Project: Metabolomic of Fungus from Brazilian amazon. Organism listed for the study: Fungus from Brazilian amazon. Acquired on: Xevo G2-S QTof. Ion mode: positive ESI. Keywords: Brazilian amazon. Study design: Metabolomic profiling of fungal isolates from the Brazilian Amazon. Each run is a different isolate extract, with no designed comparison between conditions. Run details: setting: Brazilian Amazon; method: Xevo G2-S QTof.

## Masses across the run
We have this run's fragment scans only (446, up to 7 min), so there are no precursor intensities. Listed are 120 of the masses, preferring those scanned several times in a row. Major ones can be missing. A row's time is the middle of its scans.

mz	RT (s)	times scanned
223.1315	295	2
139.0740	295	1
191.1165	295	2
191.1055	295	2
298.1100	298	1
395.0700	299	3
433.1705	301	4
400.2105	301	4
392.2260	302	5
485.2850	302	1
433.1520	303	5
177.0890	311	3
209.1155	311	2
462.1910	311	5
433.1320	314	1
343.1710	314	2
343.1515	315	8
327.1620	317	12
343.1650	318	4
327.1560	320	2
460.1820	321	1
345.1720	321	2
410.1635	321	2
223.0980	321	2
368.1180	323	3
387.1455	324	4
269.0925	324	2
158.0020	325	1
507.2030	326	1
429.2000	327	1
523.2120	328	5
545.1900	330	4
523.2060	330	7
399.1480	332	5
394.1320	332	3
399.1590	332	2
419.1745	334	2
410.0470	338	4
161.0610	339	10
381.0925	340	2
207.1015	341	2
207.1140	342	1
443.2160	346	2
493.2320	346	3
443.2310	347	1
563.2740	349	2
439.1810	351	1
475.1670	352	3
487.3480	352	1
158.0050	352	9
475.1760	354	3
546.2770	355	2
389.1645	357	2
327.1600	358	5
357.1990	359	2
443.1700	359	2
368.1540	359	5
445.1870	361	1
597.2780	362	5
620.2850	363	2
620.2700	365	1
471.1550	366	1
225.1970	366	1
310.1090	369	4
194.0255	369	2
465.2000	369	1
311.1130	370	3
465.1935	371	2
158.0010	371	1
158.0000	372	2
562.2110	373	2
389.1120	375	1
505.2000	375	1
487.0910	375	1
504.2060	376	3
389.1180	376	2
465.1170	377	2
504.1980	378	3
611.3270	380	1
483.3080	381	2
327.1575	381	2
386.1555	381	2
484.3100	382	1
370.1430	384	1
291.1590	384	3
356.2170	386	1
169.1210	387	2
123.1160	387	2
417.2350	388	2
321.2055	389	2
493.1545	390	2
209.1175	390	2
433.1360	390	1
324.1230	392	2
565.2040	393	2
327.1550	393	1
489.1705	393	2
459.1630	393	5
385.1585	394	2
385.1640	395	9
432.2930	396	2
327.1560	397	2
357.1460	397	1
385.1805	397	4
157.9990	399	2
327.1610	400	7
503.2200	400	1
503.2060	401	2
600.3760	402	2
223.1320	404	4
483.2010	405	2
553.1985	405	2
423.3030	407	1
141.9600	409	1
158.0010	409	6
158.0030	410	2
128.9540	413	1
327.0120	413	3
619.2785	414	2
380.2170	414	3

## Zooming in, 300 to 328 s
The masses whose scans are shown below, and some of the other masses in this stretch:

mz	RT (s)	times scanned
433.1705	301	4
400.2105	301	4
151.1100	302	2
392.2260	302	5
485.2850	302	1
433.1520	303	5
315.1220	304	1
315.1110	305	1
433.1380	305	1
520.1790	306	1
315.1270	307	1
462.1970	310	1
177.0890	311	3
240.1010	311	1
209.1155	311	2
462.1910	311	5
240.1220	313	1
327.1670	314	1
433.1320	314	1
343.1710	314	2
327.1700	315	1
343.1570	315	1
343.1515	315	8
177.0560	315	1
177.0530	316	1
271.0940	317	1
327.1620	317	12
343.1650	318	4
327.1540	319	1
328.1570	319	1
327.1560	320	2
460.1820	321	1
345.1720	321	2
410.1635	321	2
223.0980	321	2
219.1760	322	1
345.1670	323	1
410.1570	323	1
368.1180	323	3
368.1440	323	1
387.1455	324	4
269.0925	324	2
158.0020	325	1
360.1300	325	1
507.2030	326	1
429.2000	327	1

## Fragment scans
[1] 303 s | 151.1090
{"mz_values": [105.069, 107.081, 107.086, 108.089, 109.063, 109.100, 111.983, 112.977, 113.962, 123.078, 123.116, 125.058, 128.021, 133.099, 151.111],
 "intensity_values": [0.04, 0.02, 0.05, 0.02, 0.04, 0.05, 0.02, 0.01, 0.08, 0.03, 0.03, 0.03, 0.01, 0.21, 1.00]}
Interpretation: Composition C10H15O+; not identified further.

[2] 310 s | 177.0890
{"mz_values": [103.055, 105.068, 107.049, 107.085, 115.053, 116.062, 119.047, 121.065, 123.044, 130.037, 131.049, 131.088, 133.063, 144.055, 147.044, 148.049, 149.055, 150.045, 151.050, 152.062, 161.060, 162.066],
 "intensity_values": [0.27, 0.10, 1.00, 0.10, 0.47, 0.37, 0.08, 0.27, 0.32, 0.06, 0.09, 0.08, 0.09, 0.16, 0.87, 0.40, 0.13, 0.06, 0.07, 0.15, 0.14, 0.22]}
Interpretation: Tentative composition C11H13O2+. May be an in-source fragment. Confidence 0.90.
Assigned peaks: m/z 103.055 C8H7+ loss of C3H6O2; m/z 107.049 C7H7O+ loss of C4H6O; m/z 107.085 C8H11+ loss of C3H2O2; m/z 116.062 C9H8+•; m/z 123.044 C7H7O2+ loss of C4H6; m/z 131.049 C9H7O+ loss of C2H6O; m/z 147.044 C9H7O2+ loss of C2H6; m/z 161.060 C10H9O2+ loss of CH4

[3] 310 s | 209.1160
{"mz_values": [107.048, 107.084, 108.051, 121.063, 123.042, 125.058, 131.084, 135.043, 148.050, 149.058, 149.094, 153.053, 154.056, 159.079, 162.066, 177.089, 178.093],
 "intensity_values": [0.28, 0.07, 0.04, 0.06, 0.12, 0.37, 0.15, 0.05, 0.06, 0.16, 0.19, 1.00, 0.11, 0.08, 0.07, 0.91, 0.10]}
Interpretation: Likely formula C12H16O3 ([M+H]+, ion C12H17O3+). Much of the strong signal is not assigned to this ion.

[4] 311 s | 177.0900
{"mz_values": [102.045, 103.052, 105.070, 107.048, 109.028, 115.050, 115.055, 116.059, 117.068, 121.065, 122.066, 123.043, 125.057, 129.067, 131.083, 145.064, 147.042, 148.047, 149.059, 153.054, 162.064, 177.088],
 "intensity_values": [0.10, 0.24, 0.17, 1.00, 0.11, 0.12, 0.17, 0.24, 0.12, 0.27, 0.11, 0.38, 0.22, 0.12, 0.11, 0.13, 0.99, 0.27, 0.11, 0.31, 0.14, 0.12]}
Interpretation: Composition C11H13O2+; not identified further. May be an in-source fragment. Much of the strong signal is not assigned to this ion.

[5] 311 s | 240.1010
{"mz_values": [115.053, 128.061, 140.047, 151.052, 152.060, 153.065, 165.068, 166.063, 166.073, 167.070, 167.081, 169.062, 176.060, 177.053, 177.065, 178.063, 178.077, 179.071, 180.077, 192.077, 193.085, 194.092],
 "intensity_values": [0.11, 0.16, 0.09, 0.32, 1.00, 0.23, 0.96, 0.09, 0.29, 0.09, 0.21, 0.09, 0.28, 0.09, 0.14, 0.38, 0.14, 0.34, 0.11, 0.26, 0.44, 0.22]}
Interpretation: Tentative composition C15H14NO2+. Much of the strong signal is not assigned to this ion.

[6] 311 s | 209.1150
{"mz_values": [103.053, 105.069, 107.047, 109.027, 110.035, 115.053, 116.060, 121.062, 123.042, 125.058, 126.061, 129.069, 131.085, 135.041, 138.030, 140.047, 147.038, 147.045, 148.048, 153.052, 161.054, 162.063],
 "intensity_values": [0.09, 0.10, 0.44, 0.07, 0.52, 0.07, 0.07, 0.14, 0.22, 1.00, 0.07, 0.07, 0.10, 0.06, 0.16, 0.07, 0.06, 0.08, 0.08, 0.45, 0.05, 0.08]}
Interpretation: Composition C12H17O3+; not identified further. A better scan would help confirm this.

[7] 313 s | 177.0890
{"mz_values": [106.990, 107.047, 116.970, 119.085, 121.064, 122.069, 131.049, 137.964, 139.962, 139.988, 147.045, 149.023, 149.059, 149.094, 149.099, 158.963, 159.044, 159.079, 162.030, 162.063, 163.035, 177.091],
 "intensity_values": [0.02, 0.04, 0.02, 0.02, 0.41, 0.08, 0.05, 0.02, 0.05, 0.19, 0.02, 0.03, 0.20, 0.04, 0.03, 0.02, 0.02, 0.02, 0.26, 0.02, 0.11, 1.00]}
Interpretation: Composition C11H13O2+; not identified further. May be an in-source fragment.

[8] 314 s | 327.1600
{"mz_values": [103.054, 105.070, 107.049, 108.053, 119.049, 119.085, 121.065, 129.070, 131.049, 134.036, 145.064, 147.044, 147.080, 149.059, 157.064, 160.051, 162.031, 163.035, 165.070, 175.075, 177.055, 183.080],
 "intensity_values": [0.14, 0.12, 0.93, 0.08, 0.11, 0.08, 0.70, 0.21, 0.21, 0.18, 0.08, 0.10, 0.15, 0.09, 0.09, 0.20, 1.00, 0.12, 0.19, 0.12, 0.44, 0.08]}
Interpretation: Tentative composition C20H23O4+. A better scan would help confirm this. Confidence 0.78.
Assigned peaks: m/z 103.054 C8H7+; m/z 105.070 C8H9+; m/z 107.049 C7H7O+; m/z 119.049 C8H7O+; m/z 119.085 C9H11+; m/z 129.070 C10H9+ loss of C10H14O4; m/z 131.049 C9H7O+ loss of C11H16O3; m/z 134.036 C8H6O2+•; m/z 145.064 C10H9O+ loss of C10H14O3; m/z 147.044 C9H7O2+ loss of C11H16O2; m/z 147.080 C10H11O+ loss of C10H12O3; m/z 149.059 C9H9O2+ loss of C11H14O2; m/z 157.064 C11H9O+ loss of C9H14O3; m/z 160.051 C10H8O2+•; m/z 162.031 C9H6O3+•; m/z 165.070 C13H9+ loss of C7H14O4; m/z 175.075 C11H11O2+ loss of C9H12O2; m/z 177.055 C10H9O3+ loss of C10H14O; m/z 183.080 C13H11O+ loss of C7H12O3

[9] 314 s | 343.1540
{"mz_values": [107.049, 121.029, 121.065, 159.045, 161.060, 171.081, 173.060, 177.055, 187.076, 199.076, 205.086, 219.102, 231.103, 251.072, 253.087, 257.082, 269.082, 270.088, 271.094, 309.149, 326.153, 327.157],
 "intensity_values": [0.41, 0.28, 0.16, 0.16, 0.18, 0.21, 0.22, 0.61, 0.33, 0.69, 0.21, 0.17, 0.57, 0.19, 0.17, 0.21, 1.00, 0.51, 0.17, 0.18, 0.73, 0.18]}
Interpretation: Tentative composition C20H23O5+. Confidence 0.86.
Assigned peaks: m/z 107.049 C7H7O+; m/z 121.029 C7H5O2+; m/z 161.060 C10H9O2+ loss of C10H14O3; m/z 171.081 C12H11O+ loss of C8H12O4; m/z 173.060 C11H9O2+ loss of C9H14O3; m/z 177.055 C10H9O3+ loss of C10H14O2; m/z 187.076 C12H11O2+ loss of C8H12O3; m/z 199.076 C13H11O2+ loss of C7H12O3; m/z 205.086 C12H13O3+ loss of C8H10O2; m/z 219.102 C13H15O3+ loss of C7H8O2; m/z 270.088 C16H14O4+•

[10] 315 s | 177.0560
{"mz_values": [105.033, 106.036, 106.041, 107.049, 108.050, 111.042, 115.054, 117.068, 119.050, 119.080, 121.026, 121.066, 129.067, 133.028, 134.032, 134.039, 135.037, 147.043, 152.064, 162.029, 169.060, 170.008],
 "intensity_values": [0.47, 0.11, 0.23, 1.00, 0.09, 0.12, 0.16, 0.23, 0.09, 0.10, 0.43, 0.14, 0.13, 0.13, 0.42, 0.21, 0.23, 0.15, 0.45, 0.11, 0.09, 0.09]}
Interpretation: Tentative composition C10H9O3+. Much of the strong signal is not assigned to this ion.

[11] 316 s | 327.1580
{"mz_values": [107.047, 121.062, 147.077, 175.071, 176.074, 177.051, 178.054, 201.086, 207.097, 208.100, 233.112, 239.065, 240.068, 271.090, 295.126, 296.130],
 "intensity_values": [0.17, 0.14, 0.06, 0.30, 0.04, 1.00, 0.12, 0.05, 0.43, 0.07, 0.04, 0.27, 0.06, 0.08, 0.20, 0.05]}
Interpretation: Tentative composition C20H23O4+. A better scan would help confirm this. Much of the strong signal is not assigned to this ion.

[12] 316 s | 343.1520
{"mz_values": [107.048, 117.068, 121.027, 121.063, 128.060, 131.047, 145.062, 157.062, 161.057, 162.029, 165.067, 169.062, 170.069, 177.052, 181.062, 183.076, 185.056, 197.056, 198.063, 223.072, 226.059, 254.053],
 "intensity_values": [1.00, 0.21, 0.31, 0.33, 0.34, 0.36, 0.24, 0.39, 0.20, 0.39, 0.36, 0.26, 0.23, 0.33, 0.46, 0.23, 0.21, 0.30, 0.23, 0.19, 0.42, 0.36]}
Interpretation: Tentative composition C20H23O5+. A better scan would help confirm this. Much of the strong signal is not assigned to this ion.

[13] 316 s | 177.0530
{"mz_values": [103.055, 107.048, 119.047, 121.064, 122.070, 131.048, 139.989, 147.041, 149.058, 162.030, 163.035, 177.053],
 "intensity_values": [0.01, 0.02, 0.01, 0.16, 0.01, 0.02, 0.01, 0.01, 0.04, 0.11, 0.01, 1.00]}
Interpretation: Likely formula C10H8O3 ([M+H]+, ion C10H9O3+). Confidence 0.81.
Assigned peaks: m/z 103.055 C8H7+ loss of C2H2O3; m/z 131.048 C9H7O+ loss of CH2O2; m/z 177.053 C10H9O3+ (precursor)
Ranked candidates for C10H8O3 [M+H]+: 11% herniarin, COc1ccc2ccc(=O)oc2c1; 4% 8-methoxycoumarin, COc1cccc2ccc(=O)oc12; 85% something else

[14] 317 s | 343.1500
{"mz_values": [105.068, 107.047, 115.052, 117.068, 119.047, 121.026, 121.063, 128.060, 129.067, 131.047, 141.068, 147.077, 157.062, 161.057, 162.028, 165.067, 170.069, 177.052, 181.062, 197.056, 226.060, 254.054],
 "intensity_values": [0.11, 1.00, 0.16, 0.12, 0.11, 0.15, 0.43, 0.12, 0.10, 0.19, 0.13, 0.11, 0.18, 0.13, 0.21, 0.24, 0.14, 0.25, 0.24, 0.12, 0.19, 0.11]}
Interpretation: Tentative composition C18H24NaO5+. Confidence 0.57.
Assigned peaks: m/z 107.047 C5H8NaO+; m/z 119.047 C6H8NaO+; m/z 121.026 C5H6NaO2+; m/z 131.047 C7H8NaO+; m/z 147.077 C8H12NaO+ loss of C10H12O4; m/z 157.062 C9H10NaO+ loss of C9H14O4; m/z 161.057 C8H10NaO2+ loss of C10H14O3; m/z 162.028 C7H7NaO3+•; m/z 170.069 C10H11NaO+•; m/z 177.052 C8H10NaO3+ loss of C10H14O2; m/z 181.062 C11H10NaO+ loss of C7H14O4; m/z 226.060 C12H11NaO3+•
Ranked candidates for C18H24O5 [M+Na]+: 29% Oudemansin X, COC=C(C(=O)OC)C(C)C(C=Cc1ccc(OC)cc1)OC; 71% something else

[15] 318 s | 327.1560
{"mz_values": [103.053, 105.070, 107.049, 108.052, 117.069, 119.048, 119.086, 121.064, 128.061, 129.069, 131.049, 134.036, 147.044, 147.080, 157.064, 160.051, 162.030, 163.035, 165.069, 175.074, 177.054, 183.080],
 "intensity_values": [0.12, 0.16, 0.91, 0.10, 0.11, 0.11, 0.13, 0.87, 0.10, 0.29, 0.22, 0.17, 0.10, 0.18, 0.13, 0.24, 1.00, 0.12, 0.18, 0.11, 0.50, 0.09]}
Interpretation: Tentative composition C20H23O4+. A better scan would help confirm this. Confidence 0.65.
Assigned peaks: m/z 105.070 C8H9+; m/z 107.049 C7H7O+; m/z 117.069 C9H9+; m/z 119.086 C9H11+; m/z 129.069 C10H9+ loss of C10H14O4; m/z 131.049 C9H7O+ loss of C11H16O3; m/z 134.036 C8H6O2+•; m/z 147.044 C9H7O2+ loss of C11H16O2; m/z 147.080 C10H11O+ loss of C10H12O3; m/z 157.064 C11H9O+ loss of C9H14O3; m/z 160.051 C10H8O2+•; m/z 162.030 C9H6O3+•; m/z 165.069 C13H9+ loss of C7H14O4; m/z 177.054 C10H9O3+ loss of C10H14O; m/z 183.080 C13H11O+ loss of C7H12O3

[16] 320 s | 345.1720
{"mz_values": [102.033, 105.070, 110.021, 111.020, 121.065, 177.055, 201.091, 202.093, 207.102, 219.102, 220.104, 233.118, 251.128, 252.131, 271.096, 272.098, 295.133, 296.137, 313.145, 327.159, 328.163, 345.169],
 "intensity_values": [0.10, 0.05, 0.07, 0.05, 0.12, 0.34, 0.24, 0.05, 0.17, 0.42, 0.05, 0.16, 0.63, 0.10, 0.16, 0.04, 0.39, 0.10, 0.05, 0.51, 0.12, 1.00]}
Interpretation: Tentative composition C20H25O5+. Confidence 0.78.
Assigned peaks: m/z 105.070 C8H9+; m/z 177.055 C10H9O3+ loss of C10H16O2; m/z 201.091 C13H13O2+ loss of C7H12O3; m/z 207.102 C12H15O3+ loss of C8H10O2; m/z 219.102 C13H15O3+ loss of C7H10O2; m/z 233.118 C14H17O3+ loss of C6H8O2; m/z 251.128 C14H19O4+ loss of C6H6O; m/z 271.096 C16H15O4+ loss of C4H10O; m/z 295.133 C19H19O3+; m/z 327.159 C20H23O4+ loss of H2O; m/z 345.169 C20H25O5+ (precursor)

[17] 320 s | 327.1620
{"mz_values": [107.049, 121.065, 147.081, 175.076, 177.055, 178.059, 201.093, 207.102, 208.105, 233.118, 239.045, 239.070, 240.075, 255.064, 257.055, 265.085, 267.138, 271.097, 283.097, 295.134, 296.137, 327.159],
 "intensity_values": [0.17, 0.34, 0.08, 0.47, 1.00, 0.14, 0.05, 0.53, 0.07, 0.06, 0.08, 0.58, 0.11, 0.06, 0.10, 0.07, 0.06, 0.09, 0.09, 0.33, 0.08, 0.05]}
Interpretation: Reads as calcium adduct ion (CaC17H28O2Na+). Confidence 0.54.

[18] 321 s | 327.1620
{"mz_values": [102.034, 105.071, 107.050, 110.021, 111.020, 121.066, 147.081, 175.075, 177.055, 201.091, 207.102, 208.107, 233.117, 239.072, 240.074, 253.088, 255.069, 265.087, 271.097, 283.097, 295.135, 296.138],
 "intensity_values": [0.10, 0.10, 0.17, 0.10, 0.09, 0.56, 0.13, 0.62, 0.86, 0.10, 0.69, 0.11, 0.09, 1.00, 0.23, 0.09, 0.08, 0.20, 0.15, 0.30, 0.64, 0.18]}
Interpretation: Reads as calcium adduct ion (CaC17H28O2Na+). Confidence 0.54.

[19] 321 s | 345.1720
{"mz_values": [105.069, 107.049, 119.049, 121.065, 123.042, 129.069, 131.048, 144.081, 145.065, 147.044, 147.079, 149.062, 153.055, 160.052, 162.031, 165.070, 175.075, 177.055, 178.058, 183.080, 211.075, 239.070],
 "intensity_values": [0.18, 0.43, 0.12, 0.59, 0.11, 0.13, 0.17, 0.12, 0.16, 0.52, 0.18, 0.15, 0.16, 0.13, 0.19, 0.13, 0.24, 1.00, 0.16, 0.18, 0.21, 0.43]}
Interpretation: Likely formula C20H24O5 ([M+H]+, ion C20H25O5+). Confidence 0.74.
Assigned peaks: m/z 107.049 C7H7O+; m/z 119.049 C8H7O+; m/z 129.069 C10H9+; m/z 131.048 C9H7O+; m/z 145.065 C10H9O+; m/z 147.044 C9H7O2+ loss of C11H18O3; m/z 153.055 C8H9O3+ loss of C12H16O2; m/z 160.052 C10H8O2+•; m/z 162.031 C9H6O3+•; m/z 165.070 C13H9+ loss of C7H16O5; m/z 175.075 C11H11O2+ loss of C9H14O3; m/z 177.055 C10H9O3+ loss of C10H16O2; m/z 183.080 C13H11O+ loss of C7H14O4; m/z 211.075 C14H11O2+ loss of C6H14O3

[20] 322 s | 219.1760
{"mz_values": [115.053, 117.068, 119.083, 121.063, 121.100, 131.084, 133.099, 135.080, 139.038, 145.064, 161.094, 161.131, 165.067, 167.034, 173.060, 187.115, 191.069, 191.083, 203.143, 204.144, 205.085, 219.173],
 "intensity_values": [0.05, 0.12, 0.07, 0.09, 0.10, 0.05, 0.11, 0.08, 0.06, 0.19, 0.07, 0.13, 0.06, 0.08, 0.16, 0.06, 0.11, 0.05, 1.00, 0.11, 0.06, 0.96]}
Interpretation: Tentative composition C15H23O+. Confidence 0.81.
Assigned peaks: m/z 135.080 C9H11O+ loss of C6H12; m/z 203.143 C14H19O+ loss of CH4; m/z 219.173 C15H23O+ (precursor)

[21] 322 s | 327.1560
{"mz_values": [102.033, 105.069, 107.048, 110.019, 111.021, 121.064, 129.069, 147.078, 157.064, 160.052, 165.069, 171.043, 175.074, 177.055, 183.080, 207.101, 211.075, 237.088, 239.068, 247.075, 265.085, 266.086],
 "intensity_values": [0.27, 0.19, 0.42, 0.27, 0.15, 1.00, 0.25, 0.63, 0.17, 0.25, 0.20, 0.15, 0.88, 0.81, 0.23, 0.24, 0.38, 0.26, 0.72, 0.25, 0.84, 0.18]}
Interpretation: Tentative composition C20H23O4+. A better scan would help confirm this.

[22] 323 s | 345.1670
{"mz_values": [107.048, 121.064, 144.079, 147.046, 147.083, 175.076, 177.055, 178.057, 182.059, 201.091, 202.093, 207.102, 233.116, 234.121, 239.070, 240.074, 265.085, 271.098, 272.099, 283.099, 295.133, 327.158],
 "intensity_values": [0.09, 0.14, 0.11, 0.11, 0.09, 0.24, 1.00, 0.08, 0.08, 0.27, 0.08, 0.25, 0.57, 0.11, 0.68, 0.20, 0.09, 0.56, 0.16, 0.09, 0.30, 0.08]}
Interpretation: Tentative composition C20H25O5+. A better scan would help confirm this. Confidence 0.77.
Assigned peaks: m/z 175.076 C11H11O2+ loss of C9H14O3; m/z 177.055 C10H9O3+ loss of C10H16O2; m/z 201.091 C13H13O2+ loss of C7H12O3; m/z 207.102 C12H15O3+ loss of C8H10O2; m/z 233.116 C14H17O3+ loss of C6H8O2; m/z 265.085 C17H13O3+; m/z 295.133 C19H19O3+; m/z 327.158 C20H23O4+ loss of H2O

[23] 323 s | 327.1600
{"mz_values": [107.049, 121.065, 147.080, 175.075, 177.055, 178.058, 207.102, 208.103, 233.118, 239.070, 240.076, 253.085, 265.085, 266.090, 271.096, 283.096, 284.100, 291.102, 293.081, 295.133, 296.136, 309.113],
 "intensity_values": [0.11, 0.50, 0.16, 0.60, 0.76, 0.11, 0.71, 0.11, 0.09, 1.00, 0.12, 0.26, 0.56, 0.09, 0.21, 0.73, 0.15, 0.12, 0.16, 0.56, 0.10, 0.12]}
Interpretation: Elutes with scan 19, and together they fit one molecule, C20H24O5, as [M+H]+ there and [M+H-H2O]+ here. So this ion is probably C20H23O4+.
Assigned peaks: m/z 107.049 C7H7O+; m/z 147.080 C10H11O+ loss of C10H12O3; m/z 175.075 C11H11O2+ loss of C9H12O2; m/z 177.055 C10H9O3+ loss of C10H14O; m/z 207.102 C12H15O3+ loss of C8H8O; m/z 239.070 C15H11O3+ loss of C5H12O; m/z 253.085 C16H13O3+ loss of C4H10O; m/z 265.085 C17H13O3+; m/z 271.096 C16H15O4+ loss of C4H8; m/z 283.096 C17H15O4+ loss of C3H8; m/z 295.133 C19H19O3+ loss of CH4O

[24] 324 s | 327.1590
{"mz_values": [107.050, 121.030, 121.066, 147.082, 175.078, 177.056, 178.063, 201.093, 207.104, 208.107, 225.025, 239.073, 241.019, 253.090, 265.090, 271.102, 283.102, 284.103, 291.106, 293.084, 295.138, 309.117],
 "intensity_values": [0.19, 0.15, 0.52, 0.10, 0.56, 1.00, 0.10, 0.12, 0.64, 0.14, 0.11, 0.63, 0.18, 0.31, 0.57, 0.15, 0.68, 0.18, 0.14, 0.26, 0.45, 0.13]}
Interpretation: Appears at about the same time as scan 19, and together they fit one molecule, C20H24O5, as [M+H]+ there and [M+H-H2O]+ here. The ion is then C20H23O4+.

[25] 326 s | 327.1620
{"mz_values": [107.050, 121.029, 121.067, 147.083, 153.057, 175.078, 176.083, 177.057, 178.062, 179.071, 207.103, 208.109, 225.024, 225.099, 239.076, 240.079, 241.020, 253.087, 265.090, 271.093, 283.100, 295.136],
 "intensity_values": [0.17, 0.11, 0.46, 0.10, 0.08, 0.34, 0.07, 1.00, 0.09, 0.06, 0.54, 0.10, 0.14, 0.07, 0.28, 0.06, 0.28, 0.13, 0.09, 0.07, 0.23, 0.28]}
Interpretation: Comes out with scan 19, and together they fit one molecule, C20H24O5, as [M+H]+ there and [M+H-H2O]+ here. From this scan alone: Reads as calcium adduct ion (CaC17H28O2Na+). Confidence 0.54.

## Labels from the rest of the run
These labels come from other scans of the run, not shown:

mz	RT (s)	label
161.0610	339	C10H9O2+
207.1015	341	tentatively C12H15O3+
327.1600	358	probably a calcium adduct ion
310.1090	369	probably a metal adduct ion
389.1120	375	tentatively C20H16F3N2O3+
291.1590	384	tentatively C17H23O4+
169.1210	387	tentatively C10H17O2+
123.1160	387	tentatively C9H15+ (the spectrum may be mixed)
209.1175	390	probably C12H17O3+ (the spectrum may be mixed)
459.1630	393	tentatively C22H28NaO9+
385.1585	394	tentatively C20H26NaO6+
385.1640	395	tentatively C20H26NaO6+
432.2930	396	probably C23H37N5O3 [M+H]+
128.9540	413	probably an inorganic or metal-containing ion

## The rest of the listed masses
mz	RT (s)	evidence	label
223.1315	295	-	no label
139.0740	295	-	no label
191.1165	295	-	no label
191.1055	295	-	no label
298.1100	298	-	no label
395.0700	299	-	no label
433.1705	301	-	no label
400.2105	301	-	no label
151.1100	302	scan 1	probably C10H15O+
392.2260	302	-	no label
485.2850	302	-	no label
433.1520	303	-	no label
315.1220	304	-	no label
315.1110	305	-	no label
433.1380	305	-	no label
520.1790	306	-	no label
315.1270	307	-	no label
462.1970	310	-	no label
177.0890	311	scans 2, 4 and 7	tentatively C11H13O2+
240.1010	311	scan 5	tentatively C15H14NO2+ (the spectrum may be mixed)
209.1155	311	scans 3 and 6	probably C12H16O3 [M+H]+ (the spectrum may be mixed)
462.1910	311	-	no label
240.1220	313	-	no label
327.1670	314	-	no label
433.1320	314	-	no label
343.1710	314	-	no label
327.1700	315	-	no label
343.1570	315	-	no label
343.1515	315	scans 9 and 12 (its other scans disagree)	tentatively C20H23O5+
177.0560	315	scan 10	tentatively C10H9O3+ (the spectrum may be mixed)
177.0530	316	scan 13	probably C10H8O3 [M+H]+
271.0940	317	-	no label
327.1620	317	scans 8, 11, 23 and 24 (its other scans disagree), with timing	probably [M+H-H2O]+ of the molecule that gives 345.1720 (C20H24O5)
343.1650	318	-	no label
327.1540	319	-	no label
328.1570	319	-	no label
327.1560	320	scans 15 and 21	tentatively C20H23O4+
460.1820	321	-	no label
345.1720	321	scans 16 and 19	probably C20H24O5 [M+H]+
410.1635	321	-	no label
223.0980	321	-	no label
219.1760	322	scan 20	tentatively C15H23O+
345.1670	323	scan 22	tentatively C20H25O5+
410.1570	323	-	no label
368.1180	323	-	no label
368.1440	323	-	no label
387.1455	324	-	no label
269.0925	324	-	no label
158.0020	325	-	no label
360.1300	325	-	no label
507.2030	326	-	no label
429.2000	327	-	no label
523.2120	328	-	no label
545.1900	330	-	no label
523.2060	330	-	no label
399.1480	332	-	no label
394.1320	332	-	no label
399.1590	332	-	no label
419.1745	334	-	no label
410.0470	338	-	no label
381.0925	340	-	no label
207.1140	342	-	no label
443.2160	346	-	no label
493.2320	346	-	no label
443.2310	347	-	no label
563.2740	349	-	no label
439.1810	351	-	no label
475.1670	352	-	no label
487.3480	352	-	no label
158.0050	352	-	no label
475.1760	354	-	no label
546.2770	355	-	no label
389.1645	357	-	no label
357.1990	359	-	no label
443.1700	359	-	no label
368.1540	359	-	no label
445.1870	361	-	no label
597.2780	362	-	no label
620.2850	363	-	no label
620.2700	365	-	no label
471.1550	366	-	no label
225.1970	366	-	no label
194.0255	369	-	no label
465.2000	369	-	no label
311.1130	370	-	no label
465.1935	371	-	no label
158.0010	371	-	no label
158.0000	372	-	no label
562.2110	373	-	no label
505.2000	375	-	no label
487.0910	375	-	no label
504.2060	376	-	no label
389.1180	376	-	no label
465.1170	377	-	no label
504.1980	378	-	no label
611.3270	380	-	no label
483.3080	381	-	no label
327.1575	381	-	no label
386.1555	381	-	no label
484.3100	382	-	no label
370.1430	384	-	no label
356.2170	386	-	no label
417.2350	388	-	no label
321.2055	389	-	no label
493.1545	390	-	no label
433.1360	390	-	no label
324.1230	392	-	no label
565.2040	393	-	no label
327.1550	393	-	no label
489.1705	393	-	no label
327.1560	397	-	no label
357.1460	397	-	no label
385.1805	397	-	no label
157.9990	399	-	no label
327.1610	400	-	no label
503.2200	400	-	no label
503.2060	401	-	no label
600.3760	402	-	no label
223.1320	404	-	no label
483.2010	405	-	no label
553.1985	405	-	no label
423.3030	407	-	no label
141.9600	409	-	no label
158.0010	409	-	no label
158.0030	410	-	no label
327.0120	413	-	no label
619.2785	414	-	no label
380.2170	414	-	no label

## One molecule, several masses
- At 321 s, 2 masses probably come from one molecule, C20H24O5: 345.1720 [M+H]+ and 327.1620 [M+H-H2O]+.